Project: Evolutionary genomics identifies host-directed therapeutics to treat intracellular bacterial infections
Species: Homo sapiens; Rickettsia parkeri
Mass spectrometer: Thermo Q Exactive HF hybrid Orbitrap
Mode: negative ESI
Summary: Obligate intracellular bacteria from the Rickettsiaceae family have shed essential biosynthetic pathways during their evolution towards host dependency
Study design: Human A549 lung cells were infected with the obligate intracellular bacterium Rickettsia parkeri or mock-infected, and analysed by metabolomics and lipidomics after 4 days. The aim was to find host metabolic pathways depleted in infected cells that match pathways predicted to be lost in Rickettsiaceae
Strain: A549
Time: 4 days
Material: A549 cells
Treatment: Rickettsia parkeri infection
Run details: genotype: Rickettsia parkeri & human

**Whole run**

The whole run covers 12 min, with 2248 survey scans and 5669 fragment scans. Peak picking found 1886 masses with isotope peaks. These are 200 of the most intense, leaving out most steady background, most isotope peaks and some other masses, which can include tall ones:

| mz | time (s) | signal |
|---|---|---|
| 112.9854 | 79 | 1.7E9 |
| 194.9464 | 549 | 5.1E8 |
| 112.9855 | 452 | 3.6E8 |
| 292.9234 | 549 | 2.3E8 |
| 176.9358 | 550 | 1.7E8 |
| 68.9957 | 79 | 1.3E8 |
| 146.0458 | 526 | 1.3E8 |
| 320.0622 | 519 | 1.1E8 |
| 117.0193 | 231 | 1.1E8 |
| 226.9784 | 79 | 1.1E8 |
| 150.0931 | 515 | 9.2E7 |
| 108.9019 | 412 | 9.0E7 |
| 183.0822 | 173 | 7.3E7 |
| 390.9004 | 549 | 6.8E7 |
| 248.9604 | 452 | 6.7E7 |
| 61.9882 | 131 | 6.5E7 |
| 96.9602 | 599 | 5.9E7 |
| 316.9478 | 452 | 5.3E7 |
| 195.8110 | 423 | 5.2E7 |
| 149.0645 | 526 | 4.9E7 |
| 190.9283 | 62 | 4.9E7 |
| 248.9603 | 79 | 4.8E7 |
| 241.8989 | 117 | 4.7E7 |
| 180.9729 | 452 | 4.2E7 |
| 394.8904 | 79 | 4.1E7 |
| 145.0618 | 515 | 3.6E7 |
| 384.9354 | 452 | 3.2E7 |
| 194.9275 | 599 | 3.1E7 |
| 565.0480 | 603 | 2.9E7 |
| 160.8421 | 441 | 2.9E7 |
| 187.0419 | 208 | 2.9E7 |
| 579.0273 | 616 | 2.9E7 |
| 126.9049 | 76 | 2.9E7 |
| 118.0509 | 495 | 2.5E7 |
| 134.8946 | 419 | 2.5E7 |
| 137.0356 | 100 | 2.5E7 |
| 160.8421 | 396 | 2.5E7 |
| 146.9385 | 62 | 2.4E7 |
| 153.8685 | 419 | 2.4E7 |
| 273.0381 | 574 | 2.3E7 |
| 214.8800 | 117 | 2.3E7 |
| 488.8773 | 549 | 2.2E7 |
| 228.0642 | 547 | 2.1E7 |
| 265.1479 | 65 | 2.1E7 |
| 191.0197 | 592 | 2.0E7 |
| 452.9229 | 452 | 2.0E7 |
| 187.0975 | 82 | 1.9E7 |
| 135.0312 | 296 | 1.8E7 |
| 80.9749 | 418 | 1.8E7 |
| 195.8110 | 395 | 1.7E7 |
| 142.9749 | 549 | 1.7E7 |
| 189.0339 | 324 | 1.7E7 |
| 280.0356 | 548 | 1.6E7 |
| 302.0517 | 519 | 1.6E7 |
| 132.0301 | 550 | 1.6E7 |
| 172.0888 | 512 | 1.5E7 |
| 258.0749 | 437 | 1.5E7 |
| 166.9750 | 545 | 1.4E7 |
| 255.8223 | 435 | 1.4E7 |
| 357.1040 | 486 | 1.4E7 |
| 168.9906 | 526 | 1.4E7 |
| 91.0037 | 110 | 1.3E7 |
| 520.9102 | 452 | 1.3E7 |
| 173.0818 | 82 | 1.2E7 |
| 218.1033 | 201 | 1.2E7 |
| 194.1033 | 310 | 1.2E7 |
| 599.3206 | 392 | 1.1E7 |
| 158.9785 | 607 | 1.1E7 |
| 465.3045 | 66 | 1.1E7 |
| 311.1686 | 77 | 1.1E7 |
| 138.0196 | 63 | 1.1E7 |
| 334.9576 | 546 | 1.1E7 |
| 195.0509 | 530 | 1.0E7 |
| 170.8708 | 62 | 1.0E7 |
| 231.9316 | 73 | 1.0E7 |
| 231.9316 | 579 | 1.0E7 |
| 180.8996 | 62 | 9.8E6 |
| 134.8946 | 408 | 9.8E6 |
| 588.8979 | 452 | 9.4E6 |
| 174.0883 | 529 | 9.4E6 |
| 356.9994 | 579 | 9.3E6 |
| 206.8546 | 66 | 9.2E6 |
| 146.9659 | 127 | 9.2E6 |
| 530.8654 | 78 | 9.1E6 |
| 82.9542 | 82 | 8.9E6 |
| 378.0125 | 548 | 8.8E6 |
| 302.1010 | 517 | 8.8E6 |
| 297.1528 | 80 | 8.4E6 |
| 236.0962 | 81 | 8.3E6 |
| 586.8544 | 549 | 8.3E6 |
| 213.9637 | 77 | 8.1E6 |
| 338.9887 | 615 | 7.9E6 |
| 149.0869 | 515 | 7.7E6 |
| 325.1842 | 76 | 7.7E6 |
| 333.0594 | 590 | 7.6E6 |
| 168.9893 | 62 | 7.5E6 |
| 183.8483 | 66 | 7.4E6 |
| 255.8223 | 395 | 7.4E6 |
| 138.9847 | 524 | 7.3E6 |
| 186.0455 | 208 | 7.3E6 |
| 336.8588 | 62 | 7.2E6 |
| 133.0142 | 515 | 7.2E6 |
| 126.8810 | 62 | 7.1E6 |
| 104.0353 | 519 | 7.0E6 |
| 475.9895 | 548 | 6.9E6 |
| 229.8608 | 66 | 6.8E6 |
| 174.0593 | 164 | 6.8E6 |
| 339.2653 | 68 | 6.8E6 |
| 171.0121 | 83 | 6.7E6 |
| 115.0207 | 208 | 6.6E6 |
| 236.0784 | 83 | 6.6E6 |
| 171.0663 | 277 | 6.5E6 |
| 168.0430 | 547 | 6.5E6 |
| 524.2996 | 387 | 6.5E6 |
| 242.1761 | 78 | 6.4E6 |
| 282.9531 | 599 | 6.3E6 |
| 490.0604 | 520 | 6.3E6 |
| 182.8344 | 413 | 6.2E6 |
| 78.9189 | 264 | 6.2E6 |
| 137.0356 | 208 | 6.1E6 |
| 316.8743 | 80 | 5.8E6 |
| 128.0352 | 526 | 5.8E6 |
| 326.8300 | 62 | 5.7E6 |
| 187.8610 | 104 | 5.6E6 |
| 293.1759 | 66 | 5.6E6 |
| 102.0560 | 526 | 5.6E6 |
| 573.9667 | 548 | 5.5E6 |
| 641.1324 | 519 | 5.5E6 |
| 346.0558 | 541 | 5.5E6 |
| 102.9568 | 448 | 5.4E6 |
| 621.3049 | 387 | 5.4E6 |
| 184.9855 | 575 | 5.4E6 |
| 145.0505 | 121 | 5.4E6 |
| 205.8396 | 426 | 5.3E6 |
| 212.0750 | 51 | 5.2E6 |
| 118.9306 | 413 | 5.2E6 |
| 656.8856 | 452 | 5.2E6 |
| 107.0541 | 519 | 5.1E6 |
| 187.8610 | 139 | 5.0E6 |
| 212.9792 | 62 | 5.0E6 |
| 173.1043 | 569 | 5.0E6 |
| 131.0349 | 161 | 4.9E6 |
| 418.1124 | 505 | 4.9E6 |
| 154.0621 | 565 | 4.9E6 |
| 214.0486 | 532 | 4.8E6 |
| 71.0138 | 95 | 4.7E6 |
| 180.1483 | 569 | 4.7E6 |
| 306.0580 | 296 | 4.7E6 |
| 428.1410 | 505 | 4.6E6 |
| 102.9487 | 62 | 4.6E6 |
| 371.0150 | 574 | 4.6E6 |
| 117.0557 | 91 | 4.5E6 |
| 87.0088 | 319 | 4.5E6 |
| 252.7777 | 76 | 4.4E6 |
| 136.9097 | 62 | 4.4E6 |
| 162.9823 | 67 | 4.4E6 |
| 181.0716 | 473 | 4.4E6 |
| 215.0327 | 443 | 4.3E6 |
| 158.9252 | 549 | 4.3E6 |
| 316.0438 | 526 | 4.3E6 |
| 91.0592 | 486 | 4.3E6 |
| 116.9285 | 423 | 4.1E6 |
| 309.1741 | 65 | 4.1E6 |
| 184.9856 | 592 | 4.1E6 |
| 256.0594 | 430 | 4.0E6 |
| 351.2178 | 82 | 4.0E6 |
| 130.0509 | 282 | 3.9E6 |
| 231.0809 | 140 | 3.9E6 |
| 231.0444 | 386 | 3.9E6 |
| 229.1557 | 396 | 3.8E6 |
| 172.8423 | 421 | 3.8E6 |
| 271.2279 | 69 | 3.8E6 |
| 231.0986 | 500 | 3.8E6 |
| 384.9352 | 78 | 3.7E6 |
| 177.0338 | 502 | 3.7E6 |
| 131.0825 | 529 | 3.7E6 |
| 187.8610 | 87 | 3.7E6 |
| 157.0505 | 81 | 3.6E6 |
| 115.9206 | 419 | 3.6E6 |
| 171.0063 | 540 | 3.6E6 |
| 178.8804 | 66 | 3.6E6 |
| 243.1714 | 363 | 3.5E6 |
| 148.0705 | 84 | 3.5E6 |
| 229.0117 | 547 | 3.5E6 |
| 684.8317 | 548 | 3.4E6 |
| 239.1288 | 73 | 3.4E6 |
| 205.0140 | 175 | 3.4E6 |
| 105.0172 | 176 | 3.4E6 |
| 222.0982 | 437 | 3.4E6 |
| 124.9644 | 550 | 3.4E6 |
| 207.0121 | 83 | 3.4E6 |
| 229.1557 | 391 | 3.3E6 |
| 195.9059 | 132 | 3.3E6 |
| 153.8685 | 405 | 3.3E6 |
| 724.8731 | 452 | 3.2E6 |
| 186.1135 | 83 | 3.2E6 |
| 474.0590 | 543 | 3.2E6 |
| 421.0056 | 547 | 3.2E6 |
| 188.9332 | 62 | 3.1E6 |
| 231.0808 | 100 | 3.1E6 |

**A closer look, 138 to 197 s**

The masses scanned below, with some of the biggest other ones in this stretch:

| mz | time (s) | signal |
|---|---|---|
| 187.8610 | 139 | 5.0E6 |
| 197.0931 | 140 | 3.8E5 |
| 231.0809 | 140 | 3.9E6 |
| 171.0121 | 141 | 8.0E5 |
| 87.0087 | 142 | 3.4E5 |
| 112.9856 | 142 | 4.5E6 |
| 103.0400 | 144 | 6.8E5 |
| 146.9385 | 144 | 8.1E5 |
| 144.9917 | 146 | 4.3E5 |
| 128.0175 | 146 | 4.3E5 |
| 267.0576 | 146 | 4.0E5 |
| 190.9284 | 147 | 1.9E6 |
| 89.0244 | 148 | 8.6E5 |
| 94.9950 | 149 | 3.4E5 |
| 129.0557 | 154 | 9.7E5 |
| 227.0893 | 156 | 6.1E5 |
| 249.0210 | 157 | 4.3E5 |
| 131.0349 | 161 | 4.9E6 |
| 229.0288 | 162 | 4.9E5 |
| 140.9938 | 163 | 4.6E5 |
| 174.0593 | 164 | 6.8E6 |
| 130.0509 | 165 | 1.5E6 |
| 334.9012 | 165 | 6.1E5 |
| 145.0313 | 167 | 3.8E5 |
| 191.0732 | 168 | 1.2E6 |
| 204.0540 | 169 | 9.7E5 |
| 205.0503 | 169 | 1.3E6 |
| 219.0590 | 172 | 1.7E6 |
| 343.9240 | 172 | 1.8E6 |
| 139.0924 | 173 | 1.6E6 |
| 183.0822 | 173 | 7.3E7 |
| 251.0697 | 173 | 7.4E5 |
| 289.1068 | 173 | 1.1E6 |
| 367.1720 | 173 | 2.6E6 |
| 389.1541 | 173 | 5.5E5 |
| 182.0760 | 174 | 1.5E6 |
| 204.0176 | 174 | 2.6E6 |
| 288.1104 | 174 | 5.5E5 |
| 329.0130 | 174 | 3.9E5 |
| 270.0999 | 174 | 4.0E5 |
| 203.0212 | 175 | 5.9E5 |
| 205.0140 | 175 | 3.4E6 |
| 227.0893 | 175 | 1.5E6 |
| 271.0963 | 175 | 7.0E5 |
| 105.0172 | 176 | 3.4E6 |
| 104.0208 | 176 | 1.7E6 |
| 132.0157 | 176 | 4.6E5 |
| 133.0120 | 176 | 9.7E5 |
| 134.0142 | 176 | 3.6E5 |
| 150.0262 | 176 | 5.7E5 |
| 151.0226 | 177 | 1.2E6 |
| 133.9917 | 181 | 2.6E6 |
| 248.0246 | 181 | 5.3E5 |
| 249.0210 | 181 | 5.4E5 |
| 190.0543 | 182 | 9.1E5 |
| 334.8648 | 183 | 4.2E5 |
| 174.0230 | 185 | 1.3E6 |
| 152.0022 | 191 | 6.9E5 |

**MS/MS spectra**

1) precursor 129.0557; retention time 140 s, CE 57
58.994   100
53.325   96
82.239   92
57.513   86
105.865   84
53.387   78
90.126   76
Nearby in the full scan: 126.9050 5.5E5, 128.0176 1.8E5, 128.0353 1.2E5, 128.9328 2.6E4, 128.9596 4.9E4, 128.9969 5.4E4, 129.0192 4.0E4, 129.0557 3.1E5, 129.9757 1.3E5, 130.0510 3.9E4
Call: Composition C6H9O3-; not identified further. Much of the strong signal is not assigned to this ion.

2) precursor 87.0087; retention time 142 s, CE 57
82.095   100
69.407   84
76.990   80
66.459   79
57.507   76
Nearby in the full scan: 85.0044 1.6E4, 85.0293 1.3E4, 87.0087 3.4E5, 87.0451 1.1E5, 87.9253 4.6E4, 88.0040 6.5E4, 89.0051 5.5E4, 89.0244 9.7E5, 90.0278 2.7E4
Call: Composition C3H3O3-; not identified further. A better scan would help confirm this. Much of the strong signal is not assigned to this ion.

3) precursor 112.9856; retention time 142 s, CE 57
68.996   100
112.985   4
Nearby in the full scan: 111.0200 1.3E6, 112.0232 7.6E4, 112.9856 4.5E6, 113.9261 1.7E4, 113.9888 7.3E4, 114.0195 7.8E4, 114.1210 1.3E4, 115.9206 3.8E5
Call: [M-H]- of C2HF3O2; best candidate, uncertain: Trifluoroacetic acid, O=C(O)C(F)(F)F. Likely class: Carboxylic acids and derivatives. A better scan would help confirm this.
Peak formulas, by exact mass: 68.996 CF3-; 112.985 C2F3O2- (precursor)
Chance of each structure for C2HF3O2 [M-H]-: 0.54 Trifluoroacetic acid, O=C(O)C(F)(F)F; 0.07 2,2-difluoro-2-hydroxyacetyl fluoride, O=C(F)C(O)(F)F; 0.03 difluoromethyl carbonofluoridate, O=C(F)OC(F)F; 0.36 not listed

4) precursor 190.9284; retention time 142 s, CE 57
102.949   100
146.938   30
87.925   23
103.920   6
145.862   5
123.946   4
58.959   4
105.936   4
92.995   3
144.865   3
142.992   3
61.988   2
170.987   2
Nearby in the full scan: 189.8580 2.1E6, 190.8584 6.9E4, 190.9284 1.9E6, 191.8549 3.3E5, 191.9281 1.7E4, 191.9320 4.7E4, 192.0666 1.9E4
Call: Reads as inorganic or metal-containing ion.

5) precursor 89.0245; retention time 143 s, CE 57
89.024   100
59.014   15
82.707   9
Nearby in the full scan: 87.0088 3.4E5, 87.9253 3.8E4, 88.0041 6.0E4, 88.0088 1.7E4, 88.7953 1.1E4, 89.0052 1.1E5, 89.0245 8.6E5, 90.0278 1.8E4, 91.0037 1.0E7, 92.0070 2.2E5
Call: Likely formula C3H6O3 ([M-H]-, ion C3H5O3-). A better scan would help confirm this.
Peak formulas, by exact mass: 59.014 C2H3O2-; 89.024 C3H5O3- (precursor)
Chance of each structure for C3H6O3 [M-H]-: 0.20 cyclopropane-1,1,2-triol, OC1CC1(O)O; 0.11 3-(hydroxymethyl)oxiran-2-ol, OCC1OC1O; 0.10 2-(hydroxymethyl)oxiran-2-ol, OCC1(O)CO1; 0.09 Dihydroxyacetone, O=C(CO)CO; 0.08 Methoxyacetic acid, COCC(=O)O; 0.42 not listed

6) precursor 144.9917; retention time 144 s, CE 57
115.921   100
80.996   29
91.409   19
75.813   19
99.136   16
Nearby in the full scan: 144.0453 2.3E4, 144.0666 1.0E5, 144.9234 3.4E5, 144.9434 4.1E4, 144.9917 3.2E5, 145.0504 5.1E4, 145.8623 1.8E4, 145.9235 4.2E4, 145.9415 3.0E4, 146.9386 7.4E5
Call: Likely formula C3H2F4O2 ([M-H]-, ion C3HF4O2-). Much of the strong signal is not assigned to this ion. The spectrum may be mixed.

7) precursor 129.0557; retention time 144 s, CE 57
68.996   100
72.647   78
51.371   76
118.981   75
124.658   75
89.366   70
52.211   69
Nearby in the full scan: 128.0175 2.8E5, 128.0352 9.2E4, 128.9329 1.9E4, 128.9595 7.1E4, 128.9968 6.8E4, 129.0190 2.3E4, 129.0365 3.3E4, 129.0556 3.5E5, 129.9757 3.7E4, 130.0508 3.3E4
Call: Composition C6H9O3-; not identified further. A better scan would help confirm this. Much of the strong signal is not assigned to this ion.

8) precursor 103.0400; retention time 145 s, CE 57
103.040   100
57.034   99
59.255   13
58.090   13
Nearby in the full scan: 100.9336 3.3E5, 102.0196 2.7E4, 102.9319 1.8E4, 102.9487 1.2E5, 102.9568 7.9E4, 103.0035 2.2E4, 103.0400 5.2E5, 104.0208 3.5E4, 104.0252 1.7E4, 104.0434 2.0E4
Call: Composition C4H7O3-; not identified further. A better scan would help confirm this.
Peak formulas, by exact mass: 57.034 C3H5O-; 103.040 C4H7O3- (precursor)

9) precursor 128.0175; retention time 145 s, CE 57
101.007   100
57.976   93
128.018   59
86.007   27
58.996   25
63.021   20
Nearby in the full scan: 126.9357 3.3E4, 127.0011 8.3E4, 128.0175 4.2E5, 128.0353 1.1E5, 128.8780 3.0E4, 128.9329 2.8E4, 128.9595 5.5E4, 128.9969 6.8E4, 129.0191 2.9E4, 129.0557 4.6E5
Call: Likely formula C5H7NOS ([M-H]-, ion C5H6NOS-).
Peak formulas, by exact mass: 57.976 CNS-; 58.996 C2H3S-; 86.007 C3H4NS-; 101.007 C4H5OS-; 128.018 C5H6NOS- (precursor)
Chance of each structure for C5H7NOS [M-H]-: 0.10 3-oxobutan-2-yl thiocyanate, CC(=O)C(C)SC#N; 0.90 not listed

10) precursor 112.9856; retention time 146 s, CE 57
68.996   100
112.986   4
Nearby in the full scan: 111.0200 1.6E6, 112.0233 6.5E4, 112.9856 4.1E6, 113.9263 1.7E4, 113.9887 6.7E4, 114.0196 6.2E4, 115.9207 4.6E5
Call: [M-H]- of C2HF3O2; best candidate, uncertain: Trifluoroacetic acid, O=C(O)C(F)(F)F. Likely class: Carboxylic acids and derivatives. A better scan would help confirm this.
Peak formulas, by exact mass: 68.996 CF3-; 112.986 C2F3O2- (precursor)
Chance of each structure for C2HF3O2 [M-H]-: 0.54 Trifluoroacetic acid, O=C(O)C(F)(F)F; 0.07 2,2-difluoro-2-hydroxyacetyl fluoride, O=C(F)C(O)(F)F; 0.03 difluoromethyl carbonofluoridate, O=C(F)OC(F)F; 0.36 not listed

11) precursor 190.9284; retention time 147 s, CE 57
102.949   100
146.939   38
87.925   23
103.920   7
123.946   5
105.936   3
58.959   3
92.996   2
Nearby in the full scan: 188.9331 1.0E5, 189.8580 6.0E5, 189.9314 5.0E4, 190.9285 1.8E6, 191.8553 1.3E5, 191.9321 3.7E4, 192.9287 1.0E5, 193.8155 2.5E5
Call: Reads as inorganic or metal-containing ion.

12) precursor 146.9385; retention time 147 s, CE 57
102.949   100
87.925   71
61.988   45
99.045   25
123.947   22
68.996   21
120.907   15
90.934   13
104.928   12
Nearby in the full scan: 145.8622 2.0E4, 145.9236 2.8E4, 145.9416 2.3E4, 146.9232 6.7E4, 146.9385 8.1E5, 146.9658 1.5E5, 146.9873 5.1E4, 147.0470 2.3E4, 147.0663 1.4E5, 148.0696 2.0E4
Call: Likely iron adduct ion: FeC2H3O4-.

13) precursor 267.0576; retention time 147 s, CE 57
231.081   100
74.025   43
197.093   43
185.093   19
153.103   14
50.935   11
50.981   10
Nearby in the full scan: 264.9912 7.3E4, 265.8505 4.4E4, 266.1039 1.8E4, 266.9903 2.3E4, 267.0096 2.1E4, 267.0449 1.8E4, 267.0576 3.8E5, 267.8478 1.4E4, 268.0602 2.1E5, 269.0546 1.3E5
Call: Precursor loses HCl to 231.081.

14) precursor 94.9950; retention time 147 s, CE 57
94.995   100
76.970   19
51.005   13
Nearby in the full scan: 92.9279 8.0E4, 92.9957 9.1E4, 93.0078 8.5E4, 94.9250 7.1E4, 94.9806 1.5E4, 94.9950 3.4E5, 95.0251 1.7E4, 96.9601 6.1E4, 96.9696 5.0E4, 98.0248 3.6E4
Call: Best ion formula, uncertain: C2HF2O2-. A better scan would help confirm this.

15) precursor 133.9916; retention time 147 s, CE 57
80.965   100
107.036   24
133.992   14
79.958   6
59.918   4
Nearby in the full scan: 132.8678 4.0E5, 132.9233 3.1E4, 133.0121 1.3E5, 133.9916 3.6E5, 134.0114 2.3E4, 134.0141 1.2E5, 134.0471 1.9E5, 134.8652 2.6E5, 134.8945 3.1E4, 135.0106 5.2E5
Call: [M-H]- of C3H5NO3S, probably 2-cyanoethanesulfonic acid, N#CCCS(=O)(=O)O. Likely class: Organic sulfonic acids and derivatives.
Peak formulas, by exact mass: 80.965 HO3S-; 133.992 C3H4NO3S- (precursor)
Chance of each structure for C3H5NO3S [M-H]-: 0.78 2-cyanoethanesulfonic acid, N#CCCS(=O)(=O)O; 0.22 not listed

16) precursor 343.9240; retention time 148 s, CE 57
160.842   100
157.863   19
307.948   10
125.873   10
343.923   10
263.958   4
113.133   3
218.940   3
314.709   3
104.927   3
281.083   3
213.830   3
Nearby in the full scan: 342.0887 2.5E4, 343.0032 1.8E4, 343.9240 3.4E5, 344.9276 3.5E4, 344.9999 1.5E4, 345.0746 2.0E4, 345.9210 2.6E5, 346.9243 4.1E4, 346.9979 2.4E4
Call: Reads as inorganic or metal-containing ion.

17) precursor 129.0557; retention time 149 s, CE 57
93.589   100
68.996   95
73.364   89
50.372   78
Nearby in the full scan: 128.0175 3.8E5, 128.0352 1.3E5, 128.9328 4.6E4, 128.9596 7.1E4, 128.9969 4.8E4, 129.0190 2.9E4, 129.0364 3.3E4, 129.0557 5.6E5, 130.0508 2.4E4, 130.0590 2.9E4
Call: Composition C6H9O3-; not identified further. A better scan would help confirm this. Much of the strong signal is not assigned to this ion.

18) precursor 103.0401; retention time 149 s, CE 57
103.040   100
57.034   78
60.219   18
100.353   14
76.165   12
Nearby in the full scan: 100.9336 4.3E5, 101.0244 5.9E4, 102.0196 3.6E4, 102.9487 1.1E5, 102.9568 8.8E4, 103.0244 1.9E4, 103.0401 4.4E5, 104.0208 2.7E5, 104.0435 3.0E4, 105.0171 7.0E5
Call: Composition C4H7O3-; not identified further. A better scan would help confirm this.
Peak formulas, by exact mass: 57.034 C3H5O-; 103.040 C4H7O3- (precursor)

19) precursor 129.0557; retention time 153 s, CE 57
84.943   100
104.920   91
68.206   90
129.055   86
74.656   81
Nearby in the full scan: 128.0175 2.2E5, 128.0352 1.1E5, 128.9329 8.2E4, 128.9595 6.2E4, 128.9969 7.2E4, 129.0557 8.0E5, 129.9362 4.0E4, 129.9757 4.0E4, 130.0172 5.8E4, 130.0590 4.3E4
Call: Composition C6H9O3-; not identified further. A better scan would help confirm this. Much of the strong signal is not assigned to this ion.

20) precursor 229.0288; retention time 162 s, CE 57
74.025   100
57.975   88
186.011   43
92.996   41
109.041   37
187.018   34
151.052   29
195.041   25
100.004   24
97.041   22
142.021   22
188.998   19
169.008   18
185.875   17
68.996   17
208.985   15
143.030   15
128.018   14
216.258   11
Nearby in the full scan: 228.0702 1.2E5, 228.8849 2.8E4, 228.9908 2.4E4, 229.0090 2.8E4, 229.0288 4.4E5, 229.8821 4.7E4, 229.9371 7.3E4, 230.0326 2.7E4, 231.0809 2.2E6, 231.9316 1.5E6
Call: Composition C8H9N2O4S-; not identified further. Likely class: Carboxylic acids and derivatives.
Peak formulas, by exact mass: 57.975 CNS-; 74.025 C2H4NO2-; 97.041 C4H5N2O-; 100.004 C3H2NO3-; 109.041 C5H5N2O-; 128.018 C5H6NOS-; 142.021 C5H6N2OS-•; 151.052 C7H7N2O2-; 169.008 C6H5N2O2S-; 186.011 C6H6N2O3S-•; 187.018 C6H7N2O3S-; 188.998 C5H5N2O4S-; 195.041 C8H7N2O4-

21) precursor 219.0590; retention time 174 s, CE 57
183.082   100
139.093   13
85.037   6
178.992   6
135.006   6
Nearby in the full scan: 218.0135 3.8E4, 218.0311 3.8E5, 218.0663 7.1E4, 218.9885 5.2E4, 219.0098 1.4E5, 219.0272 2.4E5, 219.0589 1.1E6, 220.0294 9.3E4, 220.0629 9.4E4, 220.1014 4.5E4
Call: Best formula C10H14ClFO2 as [M-H]-; not identified further.
Peak formulas, by exact mass: 139.093 C9H12F-; 183.082 C10H12FO2-

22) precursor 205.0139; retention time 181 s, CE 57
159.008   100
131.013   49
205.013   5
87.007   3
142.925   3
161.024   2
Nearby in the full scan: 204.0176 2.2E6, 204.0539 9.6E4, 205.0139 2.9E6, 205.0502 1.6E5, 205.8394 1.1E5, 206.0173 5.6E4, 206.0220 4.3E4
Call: Precursor loses CH2O2 to 159.008, C2H2O3 to 131.013.

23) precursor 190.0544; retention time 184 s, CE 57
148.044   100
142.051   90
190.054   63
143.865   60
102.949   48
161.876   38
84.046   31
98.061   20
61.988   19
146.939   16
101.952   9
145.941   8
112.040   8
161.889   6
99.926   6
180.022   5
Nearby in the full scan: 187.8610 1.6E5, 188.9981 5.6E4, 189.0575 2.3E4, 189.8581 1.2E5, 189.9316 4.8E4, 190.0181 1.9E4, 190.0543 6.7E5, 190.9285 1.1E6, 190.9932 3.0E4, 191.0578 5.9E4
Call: Composition C7H12NO3S-; not identified further. Likely class: Carboxylic acids and derivatives.
Peak formulas, by exact mass: 84.046 C4H6NO-; 98.061 C5H8NO-; 112.040 C5H6NO2-; 142.051 C6H8NO3-; 148.044 C5H10NO2S-; 190.054 C7H12NO3S- (precursor)

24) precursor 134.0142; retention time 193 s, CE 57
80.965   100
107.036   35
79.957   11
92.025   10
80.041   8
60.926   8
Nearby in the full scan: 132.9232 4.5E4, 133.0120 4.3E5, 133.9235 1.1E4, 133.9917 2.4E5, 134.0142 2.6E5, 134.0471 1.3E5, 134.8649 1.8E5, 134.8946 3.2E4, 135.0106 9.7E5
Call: Unknown. The spectrum may be mixed.

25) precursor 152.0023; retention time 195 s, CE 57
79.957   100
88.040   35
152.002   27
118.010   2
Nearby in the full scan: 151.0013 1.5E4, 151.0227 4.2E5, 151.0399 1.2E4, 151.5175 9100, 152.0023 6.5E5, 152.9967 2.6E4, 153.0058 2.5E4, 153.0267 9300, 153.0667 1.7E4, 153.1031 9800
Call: Likely formula C3H7NO4S ([M-H]-, ion C3H6NO4S-).
Peak formulas, by exact mass: 88.040 C3H6NO2-; 152.002 C3H6NO4S- (precursor)
Chance of each structure for C3H7NO4S [M-H]-: 0.22 2-(methylamino)-2-oxoethanesulfonic acid, CNC(=O)CS(=O)(=O)O; 0.04 1-amino-1-oxopropane-2-sulfonic acid, CC(C(N)=O)S(=O)(=O)O; 0.74 not listed

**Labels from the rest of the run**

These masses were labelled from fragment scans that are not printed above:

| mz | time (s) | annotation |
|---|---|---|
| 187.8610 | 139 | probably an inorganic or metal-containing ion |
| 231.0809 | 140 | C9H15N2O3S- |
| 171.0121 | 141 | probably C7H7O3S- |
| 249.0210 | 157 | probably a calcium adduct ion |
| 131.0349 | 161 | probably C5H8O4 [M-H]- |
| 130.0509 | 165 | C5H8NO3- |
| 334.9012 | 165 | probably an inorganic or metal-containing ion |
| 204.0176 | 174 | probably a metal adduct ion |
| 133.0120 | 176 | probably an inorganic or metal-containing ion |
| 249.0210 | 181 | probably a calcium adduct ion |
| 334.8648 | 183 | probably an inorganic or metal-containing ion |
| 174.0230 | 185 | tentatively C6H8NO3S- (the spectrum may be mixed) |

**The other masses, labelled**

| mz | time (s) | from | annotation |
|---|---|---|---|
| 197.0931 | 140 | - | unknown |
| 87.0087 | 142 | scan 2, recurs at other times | probably C3H3O3- (the spectrum may be mixed) (perhaps background, or a peak's tail) |
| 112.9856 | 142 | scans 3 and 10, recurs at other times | tentatively Trifluoroacetic acid, C2HF3O2 [M-H]-, usually a lab contaminant (perhaps background, or a peak's tail) |
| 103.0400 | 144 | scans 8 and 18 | probably C4H7O3- |
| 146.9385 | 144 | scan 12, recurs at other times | probably an iron adduct ion (perhaps background, or a peak's tail) |
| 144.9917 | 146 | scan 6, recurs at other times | probably C3H2F4O2 [M-H]- (the spectrum may be mixed) (perhaps background, or a peak's tail) |
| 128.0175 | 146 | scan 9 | probably C5H7NOS [M-H]- |
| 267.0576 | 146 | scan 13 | unknown |
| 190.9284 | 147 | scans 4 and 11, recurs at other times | probably an inorganic or metal-containing ion (perhaps background, or a peak's tail) |
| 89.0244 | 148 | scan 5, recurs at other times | probably C3H6O3 [M-H]- (perhaps background, or a peak's tail) |
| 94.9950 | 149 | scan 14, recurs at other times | tentatively C2HF2O2- (perhaps background, or a peak's tail) |
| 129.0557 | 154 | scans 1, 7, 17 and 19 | probably C6H9O3- (the spectrum may be mixed) |
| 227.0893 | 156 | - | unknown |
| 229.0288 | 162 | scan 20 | C8H9N2O4S- |
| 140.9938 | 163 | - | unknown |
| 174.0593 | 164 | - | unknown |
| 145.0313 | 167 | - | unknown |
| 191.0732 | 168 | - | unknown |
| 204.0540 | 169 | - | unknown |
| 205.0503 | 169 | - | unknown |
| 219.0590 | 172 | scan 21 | probably C10H14ClFO2 [M-H]- |
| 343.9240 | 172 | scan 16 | probably an inorganic or metal-containing ion |
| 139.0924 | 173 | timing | probably an in-source fragment of the molecule that gives 219.0590 (C10H14ClFO2) |
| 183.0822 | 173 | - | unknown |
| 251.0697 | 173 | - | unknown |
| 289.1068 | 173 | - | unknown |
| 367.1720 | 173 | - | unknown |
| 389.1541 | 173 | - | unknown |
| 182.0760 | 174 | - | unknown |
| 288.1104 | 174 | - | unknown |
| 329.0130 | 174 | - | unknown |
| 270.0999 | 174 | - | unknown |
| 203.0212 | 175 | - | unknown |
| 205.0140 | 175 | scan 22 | unknown |
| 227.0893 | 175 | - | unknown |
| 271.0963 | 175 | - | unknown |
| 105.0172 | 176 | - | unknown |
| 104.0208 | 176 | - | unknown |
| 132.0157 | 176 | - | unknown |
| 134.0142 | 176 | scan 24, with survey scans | probably an isotope peak of 132.0157 |
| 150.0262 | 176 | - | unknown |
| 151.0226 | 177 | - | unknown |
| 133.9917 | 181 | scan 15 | likely 2-cyanoethanesulfonic acid, C3H5NO3S [M-H]- |
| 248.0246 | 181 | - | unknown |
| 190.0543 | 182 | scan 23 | C7H12NO3S- |
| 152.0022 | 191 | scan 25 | probably C3H7NO4S [M-H]- |

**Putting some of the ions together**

- At 172 s, 2 masses probably come from one molecule, C10H14ClFO2: 219.0590 [M-H]- and 139.0924 fragment.